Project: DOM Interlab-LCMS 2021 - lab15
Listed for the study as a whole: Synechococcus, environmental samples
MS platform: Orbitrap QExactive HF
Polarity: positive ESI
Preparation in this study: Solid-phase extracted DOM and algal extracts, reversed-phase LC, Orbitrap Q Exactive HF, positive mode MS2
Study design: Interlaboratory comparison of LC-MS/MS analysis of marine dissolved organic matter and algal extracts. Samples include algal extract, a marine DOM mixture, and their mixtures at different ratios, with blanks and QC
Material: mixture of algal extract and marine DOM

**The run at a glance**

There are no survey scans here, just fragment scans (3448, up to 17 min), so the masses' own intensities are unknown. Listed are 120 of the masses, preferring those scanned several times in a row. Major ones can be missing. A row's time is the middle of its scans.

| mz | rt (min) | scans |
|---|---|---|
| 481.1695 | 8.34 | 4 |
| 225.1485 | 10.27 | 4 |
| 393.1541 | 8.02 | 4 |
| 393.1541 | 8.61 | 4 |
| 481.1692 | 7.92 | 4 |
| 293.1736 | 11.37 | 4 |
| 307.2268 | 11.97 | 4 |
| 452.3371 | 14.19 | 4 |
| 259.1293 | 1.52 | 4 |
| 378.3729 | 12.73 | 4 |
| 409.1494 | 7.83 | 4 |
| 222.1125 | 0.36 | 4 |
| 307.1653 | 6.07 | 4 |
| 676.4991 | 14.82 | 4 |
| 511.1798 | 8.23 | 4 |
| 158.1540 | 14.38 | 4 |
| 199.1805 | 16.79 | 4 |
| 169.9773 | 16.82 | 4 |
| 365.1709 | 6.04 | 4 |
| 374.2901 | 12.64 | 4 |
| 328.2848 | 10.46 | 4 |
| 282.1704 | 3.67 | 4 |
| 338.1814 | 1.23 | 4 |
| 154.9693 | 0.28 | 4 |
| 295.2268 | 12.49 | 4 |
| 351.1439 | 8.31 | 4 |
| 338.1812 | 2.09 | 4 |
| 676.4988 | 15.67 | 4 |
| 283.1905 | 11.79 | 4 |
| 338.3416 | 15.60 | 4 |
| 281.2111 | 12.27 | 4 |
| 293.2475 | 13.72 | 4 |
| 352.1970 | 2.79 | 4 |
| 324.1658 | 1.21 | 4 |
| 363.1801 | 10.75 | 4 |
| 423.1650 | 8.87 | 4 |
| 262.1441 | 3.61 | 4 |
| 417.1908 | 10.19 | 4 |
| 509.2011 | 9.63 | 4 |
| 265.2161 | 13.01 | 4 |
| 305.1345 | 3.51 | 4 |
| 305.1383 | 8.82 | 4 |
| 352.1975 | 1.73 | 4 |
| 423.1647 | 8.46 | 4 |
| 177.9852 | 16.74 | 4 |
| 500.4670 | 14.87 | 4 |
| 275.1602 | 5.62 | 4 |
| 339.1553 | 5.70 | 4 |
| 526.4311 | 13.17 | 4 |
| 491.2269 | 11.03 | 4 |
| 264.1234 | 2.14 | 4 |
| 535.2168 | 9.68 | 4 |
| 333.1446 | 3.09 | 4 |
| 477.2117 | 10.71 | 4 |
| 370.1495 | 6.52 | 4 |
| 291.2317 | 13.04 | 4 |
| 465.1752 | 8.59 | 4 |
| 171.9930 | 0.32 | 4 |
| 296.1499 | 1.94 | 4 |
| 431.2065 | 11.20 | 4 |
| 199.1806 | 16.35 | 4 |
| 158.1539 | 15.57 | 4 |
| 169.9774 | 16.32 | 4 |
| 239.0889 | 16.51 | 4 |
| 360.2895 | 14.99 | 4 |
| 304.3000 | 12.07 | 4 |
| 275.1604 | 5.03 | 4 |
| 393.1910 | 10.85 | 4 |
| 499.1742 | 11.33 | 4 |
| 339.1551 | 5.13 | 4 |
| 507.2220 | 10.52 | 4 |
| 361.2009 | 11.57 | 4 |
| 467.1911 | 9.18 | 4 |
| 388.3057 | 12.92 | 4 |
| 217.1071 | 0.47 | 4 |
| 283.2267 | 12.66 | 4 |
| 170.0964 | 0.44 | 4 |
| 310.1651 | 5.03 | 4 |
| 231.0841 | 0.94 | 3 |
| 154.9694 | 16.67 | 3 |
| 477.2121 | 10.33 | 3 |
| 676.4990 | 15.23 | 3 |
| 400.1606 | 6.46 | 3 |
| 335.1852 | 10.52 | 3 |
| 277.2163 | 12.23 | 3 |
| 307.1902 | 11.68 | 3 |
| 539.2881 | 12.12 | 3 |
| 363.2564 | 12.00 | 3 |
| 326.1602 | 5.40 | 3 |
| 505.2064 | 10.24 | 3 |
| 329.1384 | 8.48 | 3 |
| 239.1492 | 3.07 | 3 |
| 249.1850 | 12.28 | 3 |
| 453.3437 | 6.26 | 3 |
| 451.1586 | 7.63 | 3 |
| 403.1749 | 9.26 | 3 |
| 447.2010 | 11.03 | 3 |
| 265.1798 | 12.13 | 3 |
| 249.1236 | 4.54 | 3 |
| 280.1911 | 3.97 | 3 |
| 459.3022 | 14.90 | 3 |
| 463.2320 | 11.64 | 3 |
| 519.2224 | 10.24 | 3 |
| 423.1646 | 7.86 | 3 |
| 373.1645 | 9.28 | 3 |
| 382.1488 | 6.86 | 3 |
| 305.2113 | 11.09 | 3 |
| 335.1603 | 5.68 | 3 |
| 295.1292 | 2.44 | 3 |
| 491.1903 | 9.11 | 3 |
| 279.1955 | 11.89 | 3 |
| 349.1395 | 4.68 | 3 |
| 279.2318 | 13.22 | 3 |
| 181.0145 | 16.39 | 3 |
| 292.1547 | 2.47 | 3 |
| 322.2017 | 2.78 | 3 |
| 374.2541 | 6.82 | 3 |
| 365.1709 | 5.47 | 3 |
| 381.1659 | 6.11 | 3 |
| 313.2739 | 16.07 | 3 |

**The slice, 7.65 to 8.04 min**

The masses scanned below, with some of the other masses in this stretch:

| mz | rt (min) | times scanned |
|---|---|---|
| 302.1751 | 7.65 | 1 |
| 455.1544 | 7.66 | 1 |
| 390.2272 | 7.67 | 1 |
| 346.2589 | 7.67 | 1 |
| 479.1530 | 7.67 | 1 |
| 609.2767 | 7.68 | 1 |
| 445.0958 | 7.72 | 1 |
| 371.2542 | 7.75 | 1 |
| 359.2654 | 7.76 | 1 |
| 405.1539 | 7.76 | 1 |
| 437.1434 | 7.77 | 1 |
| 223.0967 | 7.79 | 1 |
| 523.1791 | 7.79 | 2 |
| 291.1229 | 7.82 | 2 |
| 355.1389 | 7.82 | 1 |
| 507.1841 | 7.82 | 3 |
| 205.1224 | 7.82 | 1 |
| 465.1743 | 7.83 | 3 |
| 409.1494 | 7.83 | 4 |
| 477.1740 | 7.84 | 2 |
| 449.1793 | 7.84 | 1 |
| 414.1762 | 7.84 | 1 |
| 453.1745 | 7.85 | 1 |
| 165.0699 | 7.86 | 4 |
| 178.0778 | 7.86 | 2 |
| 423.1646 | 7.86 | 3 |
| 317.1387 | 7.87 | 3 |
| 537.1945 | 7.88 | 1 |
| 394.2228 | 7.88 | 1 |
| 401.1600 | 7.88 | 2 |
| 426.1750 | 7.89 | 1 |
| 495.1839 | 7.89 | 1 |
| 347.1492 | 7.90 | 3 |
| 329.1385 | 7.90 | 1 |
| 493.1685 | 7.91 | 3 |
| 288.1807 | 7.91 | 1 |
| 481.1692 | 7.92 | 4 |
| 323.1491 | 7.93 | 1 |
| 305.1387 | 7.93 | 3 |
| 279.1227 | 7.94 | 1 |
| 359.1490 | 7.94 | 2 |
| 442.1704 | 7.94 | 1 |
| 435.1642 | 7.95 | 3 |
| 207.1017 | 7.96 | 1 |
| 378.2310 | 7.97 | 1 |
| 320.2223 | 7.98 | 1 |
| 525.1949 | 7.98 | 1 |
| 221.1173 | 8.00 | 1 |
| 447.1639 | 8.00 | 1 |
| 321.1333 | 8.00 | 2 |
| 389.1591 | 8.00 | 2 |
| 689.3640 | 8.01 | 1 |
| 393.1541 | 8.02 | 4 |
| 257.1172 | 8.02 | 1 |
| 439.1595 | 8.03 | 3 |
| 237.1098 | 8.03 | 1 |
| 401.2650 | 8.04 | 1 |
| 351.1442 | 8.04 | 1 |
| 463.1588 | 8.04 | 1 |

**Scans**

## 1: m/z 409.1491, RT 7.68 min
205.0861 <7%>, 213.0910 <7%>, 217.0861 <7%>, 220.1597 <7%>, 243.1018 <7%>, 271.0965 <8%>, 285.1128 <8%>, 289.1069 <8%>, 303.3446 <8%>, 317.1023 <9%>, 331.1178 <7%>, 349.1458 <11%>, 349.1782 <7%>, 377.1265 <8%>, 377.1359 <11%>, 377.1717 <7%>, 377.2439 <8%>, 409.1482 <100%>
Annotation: Ion formula probably C20H25O9+.
Peak assignments:
- 205.0861 C12H13O3+
- 213.0910 C14H13O2+
- 217.0861 C13H13O3+
- 243.1018 C15H15O3+
- 271.0965 C16H15O4+
- 285.1128 C17H17O4+
- 289.1069 C16H17O5+
- 317.1023 C17H17O6+
- 331.1178 C18H19O6+
- 409.1482 C20H25O9+ (precursor)

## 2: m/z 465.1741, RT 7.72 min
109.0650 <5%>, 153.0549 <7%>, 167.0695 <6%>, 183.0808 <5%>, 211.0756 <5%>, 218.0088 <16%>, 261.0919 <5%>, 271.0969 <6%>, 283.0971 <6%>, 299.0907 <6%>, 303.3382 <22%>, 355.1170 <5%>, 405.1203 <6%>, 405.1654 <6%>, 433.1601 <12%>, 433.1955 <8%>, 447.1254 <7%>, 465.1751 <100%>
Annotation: By mass alone: 153.0549 C8H9O3+, 109.0650 C7H9O+.

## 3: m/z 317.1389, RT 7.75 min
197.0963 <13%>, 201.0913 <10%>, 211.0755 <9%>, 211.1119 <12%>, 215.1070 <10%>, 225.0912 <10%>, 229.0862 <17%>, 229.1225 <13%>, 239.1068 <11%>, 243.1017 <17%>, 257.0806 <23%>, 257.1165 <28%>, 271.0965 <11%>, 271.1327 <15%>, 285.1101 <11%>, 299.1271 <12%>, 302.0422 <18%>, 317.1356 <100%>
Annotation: Mass differences fit C2H6O to 271.0965.

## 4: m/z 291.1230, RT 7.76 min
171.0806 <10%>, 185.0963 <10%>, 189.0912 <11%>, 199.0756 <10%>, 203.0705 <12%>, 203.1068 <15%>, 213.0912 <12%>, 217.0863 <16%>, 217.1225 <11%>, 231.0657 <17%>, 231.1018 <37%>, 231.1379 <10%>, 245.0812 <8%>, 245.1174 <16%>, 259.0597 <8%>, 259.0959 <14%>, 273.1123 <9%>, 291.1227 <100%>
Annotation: The ion is C16H19O5+.
Peak assignments:
- 171.0806 C12H11O+
- 185.0963 C13H13O+
- 189.0912 C12H13O2+
- 199.0756 C13H11O2+
- 203.0705 C12H11O3+
- 203.1068 C13H15O2+
- 213.0912 C14H13O2+
- 217.0863 C13H13O3+
- 217.1225 C14H17O2+
- 231.0657 C13H11O4+
- 231.1018 C14H15O3+
- 245.0812 C14H13O4+
- 245.1174 C15H17O3+
- 273.1123 C16H17O4+
- 291.1227 C16H19O5+ (precursor)

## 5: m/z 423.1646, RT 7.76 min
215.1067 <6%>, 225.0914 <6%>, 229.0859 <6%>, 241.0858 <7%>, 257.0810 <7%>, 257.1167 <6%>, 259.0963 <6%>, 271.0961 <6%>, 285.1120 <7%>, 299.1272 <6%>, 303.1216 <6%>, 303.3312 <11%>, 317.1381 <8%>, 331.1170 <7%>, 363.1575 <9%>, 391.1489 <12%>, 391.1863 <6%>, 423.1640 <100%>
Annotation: Ion formula probably C21H27O9+.
Peak assignments:
- 215.1067 C14H15O2+
- 225.0914 C15H13O2+
- 229.0859 C14H13O3+
- 241.0858 C15H13O3+
- 257.0810 C15H13O4+
- 257.1167 C16H17O3+
- 259.0963 C15H15O4+
- 271.0961 C16H15O4+
- 285.1120 C17H17O4+
- 299.1272 C18H19O4+
- 317.1381 C18H21O5+
- 331.1170 C18H19O6+
- 423.1640 C21H27O9+ (precursor)

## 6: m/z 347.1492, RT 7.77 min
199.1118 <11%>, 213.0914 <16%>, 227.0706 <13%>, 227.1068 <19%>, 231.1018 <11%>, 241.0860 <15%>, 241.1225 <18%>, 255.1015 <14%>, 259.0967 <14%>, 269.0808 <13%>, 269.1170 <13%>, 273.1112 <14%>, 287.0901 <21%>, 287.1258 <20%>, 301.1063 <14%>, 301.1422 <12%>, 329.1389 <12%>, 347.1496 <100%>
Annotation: C19H23O6+; most likely C19H22O6 as [M+H]+. No structure assigned.
Peak assignments:
- 199.1118 C14H15O+
- 213.0914 C14H13O2+
- 227.0706 C14H11O3+
- 227.1068 C15H15O2+
- 231.1018 C14H15O3+
- 241.0860 C15H13O3+
- 241.1225 C16H17O2+
- 255.1015 C16H15O3+
- 259.0967 C15H15O4+
- 269.0808 C16H13O4+
- 269.1170 C17H17O3+
- 329.1389 C19H21O5+
- 347.1496 C19H23O6+ (precursor)

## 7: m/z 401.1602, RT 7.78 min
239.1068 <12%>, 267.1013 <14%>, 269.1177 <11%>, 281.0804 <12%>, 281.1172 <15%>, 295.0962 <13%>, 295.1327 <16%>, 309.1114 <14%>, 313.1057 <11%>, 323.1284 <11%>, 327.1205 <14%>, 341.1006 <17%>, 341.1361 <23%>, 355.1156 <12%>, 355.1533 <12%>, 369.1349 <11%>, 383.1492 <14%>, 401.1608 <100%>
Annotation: Ion formula probably C22H25O7+.
Peak assignments:
- 239.1068 C16H15O2+
- 267.1013 C17H15O3+
- 269.1177 C17H17O3+
- 281.0804 C17H13O4+
- 281.1172 C18H17O3+
- 295.0962 C18H15O4+
- 295.1327 C19H19O3+
- 323.1284 C20H19O4+
- 355.1533 C21H23O5+
- 369.1349 C21H21O6+
- 383.1492 C22H23O6+
- 401.1608 C22H25O7+ (precursor)

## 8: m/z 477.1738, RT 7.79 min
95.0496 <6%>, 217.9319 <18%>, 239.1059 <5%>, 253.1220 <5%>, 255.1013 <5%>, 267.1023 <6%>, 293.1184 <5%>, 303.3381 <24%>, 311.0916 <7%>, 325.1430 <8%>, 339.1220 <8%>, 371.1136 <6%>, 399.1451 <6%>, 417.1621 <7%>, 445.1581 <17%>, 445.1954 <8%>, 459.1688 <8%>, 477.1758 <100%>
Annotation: Ion formula probably C22H30NaO10+. A better scan would help confirm this.

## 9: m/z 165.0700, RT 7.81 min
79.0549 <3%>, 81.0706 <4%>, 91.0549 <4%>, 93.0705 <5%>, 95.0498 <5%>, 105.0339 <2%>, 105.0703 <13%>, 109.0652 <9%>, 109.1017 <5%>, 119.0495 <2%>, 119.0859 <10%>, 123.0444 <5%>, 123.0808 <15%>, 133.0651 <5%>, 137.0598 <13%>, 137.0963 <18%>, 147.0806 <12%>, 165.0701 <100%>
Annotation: By mass alone: 91.0549 C7H7+.

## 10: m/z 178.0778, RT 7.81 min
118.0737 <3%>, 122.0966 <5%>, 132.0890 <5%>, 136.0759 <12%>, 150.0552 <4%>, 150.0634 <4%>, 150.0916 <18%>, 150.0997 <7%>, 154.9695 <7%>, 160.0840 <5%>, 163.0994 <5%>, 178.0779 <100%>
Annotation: Unassigned.

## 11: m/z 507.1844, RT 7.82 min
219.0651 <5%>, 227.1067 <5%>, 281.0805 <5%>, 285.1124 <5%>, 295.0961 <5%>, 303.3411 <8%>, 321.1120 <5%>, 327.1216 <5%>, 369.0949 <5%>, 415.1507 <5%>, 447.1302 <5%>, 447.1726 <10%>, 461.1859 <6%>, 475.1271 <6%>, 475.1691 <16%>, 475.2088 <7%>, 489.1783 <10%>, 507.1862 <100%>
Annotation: Ion formula probably C23H32NaO11+. A better scan would help confirm this.

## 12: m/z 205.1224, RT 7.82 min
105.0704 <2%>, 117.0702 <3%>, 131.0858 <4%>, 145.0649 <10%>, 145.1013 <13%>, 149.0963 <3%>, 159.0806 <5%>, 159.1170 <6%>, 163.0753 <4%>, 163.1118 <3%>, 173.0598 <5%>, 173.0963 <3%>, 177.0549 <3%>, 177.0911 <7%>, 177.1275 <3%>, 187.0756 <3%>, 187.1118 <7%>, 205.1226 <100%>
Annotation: The ion is C13H17O2+.
Peak assignments:
- 105.0704 C8H9+
- 117.0702 C9H9+
- 131.0858 C10H11+
- 145.0649 C10H9O+
- 145.1013 C11H13+
- 149.0963 C10H13O+
- 159.0806 C11H11O+
- 159.1170 C12H15+
- 163.0753 C10H11O2+
- 163.1118 C11H15O+
- 173.0963 C12H13O+
- 177.0911 C11H13O2+
- 177.1275 C12H17O+
- 187.1118 C13H15O+
- 205.1226 C13H17O2+ (precursor)

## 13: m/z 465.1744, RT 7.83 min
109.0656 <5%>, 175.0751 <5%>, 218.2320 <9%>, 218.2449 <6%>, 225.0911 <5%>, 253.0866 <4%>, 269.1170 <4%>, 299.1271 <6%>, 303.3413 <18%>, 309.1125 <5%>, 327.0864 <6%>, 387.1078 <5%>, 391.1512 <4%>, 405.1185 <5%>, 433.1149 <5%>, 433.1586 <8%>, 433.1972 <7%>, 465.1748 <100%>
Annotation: By mass alone: 109.0656 C7H9O+.

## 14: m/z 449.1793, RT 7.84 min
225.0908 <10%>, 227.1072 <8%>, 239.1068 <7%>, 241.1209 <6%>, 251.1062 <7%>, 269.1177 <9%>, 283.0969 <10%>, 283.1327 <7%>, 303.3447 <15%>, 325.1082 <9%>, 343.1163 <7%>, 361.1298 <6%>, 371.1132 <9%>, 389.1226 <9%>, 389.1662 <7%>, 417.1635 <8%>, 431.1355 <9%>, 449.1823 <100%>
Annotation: Ion formula probably C23H29O9+. A better scan would help confirm this.
Peak assignments:
- 225.0908 C15H13O2+
- 227.1072 C15H15O2+
- 239.1068 C16H15O2+
- 251.1062 C17H15O2+
- 269.1177 C17H17O3+
- 283.0969 C17H15O4+
- 283.1327 C18H19O3+
- 361.1298 C19H21O7+
- 371.1132 C20H19O7+
- 389.1226 C20H21O8+
- 449.1823 C23H29O9+ (precursor)

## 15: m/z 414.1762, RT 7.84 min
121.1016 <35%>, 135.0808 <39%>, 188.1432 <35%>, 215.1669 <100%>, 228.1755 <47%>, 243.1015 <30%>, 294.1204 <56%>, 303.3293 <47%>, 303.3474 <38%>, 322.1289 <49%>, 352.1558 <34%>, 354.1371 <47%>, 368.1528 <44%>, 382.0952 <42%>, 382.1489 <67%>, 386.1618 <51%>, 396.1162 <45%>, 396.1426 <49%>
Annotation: By mass alone: 135.0808 C9H11O+, 121.1016 C9H13+.

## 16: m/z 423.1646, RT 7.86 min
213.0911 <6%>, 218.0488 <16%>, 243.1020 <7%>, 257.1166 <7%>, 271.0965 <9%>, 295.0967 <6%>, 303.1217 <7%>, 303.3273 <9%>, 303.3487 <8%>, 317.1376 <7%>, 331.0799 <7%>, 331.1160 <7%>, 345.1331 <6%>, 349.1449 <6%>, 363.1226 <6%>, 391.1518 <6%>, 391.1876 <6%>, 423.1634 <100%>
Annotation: Ion formula probably C21H27O9+. A better scan would help confirm this.

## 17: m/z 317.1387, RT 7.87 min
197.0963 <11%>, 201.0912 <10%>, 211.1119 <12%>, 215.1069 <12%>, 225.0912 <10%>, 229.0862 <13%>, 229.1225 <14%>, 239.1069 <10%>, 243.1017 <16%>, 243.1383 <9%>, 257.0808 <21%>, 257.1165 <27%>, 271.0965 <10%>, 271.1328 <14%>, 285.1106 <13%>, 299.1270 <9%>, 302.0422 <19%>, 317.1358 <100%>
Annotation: Mass differences fit CH2O2 to 271.1328, C2H6O to 271.0965, C2H2O3 to 243.1383.

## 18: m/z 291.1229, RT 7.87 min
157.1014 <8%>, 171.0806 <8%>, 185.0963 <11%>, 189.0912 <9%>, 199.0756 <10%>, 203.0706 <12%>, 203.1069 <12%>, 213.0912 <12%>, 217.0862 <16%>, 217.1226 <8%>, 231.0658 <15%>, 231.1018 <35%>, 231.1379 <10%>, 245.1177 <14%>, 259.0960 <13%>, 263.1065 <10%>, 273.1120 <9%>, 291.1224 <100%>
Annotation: The ion is C16H19O5+.
Peak assignments:
- 157.1014 C12H13+
- 171.0806 C12H11O+
- 185.0963 C13H13O+
- 189.0912 C12H13O2+
- 199.0756 C13H11O2+
- 203.0706 C12H11O3+
- 203.1069 C13H15O2+
- 213.0912 C14H13O2+
- 217.0862 C13H13O3+
- 217.1226 C14H17O2+
- 231.0658 C13H11O4+
- 231.1018 C14H15O3+
- 245.1177 C15H17O3+
- 259.0960 C15H15O4+
- 273.1120 C16H17O4+
- 291.1224 C16H19O5+ (precursor)

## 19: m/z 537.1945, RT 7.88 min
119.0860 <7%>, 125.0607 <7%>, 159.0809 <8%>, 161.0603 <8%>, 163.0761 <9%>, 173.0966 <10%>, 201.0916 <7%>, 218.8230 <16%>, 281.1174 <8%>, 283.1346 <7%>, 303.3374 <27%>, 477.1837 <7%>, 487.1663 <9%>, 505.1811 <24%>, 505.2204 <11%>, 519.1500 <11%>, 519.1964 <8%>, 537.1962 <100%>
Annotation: By mass alone: 119.0860 C9H11+.

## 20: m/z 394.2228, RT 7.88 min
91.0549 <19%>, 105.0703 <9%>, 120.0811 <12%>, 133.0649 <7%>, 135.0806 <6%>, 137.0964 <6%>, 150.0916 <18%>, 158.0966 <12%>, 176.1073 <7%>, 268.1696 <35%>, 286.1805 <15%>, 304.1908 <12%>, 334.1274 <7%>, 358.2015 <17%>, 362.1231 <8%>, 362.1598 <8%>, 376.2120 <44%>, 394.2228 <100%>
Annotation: C21H32NO6+; most likely C21H31NO6 as [M+H]+. No structure assigned.
Peak assignments:
- 91.0549 C7H7+
- 105.0703 C8H9+
- 120.0811 C8H10N+
- 133.0649 C9H9O+
- 135.0806 C9H11O+
- 137.0964 C9H13O+
- 150.0916 C9H12NO+
- 158.0966 C11H12N+
- 176.1073 C11H14NO+
- 268.1696 C18H22NO+
- 286.1805 C18H24NO2+
- 304.1908 C18H26NO3+
- 358.2015 C21H28NO4+
- 376.2120 C21H30NO5+
- 394.2228 C21H32NO6+ (precursor)

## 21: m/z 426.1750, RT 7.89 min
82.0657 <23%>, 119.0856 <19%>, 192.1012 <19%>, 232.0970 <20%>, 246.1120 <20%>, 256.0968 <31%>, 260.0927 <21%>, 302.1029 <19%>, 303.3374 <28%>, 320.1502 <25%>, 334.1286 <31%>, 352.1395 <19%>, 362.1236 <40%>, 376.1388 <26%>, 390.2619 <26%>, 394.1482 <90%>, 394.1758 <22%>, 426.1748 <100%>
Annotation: Ion formula probably C20H28NO9+. This ion alone may not settle the call.
Peak assignments:
- 119.0856 C9H11+
- 232.0970 C13H14NO3+
- 246.1120 C14H16NO3+
- 260.0927 C14H14NO4+
- 320.1502 C17H22NO5+
- 334.1286 C17H20NO6+
- 352.1395 C17H22NO7+
- 362.1236 C18H20NO7+
- 376.1388 C19H22NO7+
- 426.1748 C20H28NO9+ (precursor)

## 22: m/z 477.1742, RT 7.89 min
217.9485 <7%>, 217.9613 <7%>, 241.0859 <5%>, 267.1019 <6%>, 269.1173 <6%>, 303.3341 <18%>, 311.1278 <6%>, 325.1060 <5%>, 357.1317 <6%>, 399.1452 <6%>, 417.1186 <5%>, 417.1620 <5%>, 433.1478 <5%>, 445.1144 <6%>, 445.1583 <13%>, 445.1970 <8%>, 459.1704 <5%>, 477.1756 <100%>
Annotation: Ion formula probably C24H29O10+. A better scan would help confirm this.
Peak assignments:
- 241.0859 C15H13O3+
- 267.1019 C17H15O3+
- 269.1173 C17H17O3+
- 311.1278 C19H19O4+
- 399.1452 C22H23O7+
- 417.1186 C21H21O9+
- 477.1756 C24H29O10+ (precursor)

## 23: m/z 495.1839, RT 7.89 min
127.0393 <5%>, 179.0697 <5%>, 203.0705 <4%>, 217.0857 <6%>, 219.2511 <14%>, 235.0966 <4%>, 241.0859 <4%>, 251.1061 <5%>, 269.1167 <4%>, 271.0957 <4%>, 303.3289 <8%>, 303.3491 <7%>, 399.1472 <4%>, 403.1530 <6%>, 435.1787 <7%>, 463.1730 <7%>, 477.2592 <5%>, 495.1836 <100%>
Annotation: By mass alone: 127.0393 C6H7O3+.

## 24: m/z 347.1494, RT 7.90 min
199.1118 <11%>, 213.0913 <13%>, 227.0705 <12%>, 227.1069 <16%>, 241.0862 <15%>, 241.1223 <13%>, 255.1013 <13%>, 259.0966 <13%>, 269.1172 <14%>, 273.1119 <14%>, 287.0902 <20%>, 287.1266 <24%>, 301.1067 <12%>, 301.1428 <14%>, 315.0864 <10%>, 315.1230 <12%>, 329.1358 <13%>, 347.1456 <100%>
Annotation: Mass differences fit CH4O to 315.1230.

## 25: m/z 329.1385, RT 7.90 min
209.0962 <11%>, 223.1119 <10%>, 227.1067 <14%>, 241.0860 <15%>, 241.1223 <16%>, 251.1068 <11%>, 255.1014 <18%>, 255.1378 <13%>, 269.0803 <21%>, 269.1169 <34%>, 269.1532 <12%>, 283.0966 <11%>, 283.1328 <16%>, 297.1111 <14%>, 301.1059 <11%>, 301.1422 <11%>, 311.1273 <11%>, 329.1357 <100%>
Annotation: Mass differences fit CH2O2 to 283.1328, C2H6O to 283.0966, C2H4O2 to 269.1169, C2H2O3 to 255.1378.

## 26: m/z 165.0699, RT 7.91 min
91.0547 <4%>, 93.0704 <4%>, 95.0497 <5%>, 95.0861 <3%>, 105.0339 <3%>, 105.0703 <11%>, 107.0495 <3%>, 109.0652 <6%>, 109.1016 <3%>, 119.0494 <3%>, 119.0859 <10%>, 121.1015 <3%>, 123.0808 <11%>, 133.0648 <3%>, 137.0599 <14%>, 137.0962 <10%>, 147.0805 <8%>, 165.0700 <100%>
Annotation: By mass alone: 91.0547 C7H7+.

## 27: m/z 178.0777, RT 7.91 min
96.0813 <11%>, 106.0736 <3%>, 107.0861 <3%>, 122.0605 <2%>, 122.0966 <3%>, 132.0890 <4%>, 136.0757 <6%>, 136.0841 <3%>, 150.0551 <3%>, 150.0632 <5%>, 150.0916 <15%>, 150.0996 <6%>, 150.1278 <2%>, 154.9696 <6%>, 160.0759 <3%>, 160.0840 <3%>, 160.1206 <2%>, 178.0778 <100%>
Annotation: Unassigned.

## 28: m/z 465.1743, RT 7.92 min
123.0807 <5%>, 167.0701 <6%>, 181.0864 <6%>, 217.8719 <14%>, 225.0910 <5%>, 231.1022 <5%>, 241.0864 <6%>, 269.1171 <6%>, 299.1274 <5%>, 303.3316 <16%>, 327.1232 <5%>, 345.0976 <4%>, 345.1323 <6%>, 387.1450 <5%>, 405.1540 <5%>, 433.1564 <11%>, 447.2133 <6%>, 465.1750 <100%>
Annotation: Ion formula probably C23H29O10+. A better scan would help confirm this.
Peak assignments:
- 123.0807 C8H11O+
- 167.0701 C9H11O3+
- 181.0864 C10H13O3+
- 225.0910 C15H13O2+
- 231.1022 C14H15O3+
- 241.0864 C15H13O3+
- 269.1171 C17H17O3+
- 299.1274 C18H19O4+
- 327.1232 C19H19O5+
- 345.0976 C18H17O7+
- 387.1450 C21H23O7+
- 405.1540 C21H25O8+
- 465.1750 C23H29O10+ (precursor)

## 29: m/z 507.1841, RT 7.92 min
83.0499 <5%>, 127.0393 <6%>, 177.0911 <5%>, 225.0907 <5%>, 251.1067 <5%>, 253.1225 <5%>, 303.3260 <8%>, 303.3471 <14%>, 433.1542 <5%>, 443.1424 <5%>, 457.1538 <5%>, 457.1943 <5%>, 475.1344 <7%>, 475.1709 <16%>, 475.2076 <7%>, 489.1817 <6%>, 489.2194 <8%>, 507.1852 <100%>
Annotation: Ion formula probably C25H31O11+. A better scan would help confirm this.

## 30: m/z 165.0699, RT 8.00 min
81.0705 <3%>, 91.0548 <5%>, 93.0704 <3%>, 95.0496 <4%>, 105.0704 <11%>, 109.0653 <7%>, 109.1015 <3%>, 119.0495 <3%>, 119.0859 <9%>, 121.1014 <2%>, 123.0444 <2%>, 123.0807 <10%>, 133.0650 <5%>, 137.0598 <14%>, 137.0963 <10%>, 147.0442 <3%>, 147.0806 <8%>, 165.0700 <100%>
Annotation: By mass alone: 91.0548 C7H7+.

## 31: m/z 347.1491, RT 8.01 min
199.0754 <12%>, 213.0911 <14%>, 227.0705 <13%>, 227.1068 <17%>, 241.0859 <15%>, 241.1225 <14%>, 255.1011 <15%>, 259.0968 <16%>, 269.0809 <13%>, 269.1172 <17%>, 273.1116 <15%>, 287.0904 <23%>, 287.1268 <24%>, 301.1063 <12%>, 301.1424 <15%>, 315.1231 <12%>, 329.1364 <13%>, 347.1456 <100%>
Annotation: Mass differences fit CH4O to 315.1231.

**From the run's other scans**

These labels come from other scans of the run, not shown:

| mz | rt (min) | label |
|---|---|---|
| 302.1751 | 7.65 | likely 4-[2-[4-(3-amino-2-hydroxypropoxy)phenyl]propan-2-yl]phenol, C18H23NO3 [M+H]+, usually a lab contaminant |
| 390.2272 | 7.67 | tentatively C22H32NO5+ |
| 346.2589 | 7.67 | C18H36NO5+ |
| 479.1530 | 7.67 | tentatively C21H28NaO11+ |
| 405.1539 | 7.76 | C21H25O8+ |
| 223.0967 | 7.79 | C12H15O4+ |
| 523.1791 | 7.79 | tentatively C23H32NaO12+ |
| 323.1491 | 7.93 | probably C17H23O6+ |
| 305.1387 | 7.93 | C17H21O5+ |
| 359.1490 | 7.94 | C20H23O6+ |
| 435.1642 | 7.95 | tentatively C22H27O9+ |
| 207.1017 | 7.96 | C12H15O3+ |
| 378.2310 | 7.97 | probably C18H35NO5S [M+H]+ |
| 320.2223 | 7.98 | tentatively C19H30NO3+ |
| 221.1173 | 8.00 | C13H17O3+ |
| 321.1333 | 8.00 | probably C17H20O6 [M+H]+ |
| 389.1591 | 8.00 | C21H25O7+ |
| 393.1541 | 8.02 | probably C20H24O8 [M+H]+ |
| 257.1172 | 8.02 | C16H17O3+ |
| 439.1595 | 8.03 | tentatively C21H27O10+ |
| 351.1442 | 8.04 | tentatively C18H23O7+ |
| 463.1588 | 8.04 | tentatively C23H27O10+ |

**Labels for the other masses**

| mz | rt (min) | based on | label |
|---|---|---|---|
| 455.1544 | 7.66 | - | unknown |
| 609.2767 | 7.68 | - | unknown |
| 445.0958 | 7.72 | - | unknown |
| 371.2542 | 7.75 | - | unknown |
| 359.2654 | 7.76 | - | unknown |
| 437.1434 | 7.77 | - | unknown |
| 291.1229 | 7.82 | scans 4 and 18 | C16H19O5+ |
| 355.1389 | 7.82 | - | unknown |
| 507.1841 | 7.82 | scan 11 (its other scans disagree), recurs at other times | tentatively C23H32NaO11+ (perhaps background, or a peak's tail) |
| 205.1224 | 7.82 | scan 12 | C13H17O2+ |
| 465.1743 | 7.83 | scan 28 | tentatively C23H29O10+ |
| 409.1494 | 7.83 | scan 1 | tentatively C20H25O9+ |
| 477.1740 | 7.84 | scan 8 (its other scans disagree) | tentatively C22H30NaO10+ |
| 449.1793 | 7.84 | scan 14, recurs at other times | tentatively C23H29O9+ (perhaps background, or a peak's tail) |
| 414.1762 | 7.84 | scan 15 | unknown |
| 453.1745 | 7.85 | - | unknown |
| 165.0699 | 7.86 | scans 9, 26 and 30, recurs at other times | unknown (perhaps background, or a peak's tail) |
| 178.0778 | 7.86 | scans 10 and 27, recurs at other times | unknown (perhaps background, or a peak's tail) |
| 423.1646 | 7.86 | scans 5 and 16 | tentatively C21H27O9+ |
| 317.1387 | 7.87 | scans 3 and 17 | unknown |
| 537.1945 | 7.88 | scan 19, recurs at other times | unknown (perhaps background, or a peak's tail) |
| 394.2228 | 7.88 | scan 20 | probably C21H31NO6 [M+H]+ |
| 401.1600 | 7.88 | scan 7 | tentatively C22H25O7+ |
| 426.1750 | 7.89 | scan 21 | tentatively C20H28NO9+ |
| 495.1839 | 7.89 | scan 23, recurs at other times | unknown (perhaps background, or a peak's tail) |
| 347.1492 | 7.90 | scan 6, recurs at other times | probably C19H22O6 [M+H]+ (perhaps background, or a peak's tail) |
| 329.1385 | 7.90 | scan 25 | unknown |
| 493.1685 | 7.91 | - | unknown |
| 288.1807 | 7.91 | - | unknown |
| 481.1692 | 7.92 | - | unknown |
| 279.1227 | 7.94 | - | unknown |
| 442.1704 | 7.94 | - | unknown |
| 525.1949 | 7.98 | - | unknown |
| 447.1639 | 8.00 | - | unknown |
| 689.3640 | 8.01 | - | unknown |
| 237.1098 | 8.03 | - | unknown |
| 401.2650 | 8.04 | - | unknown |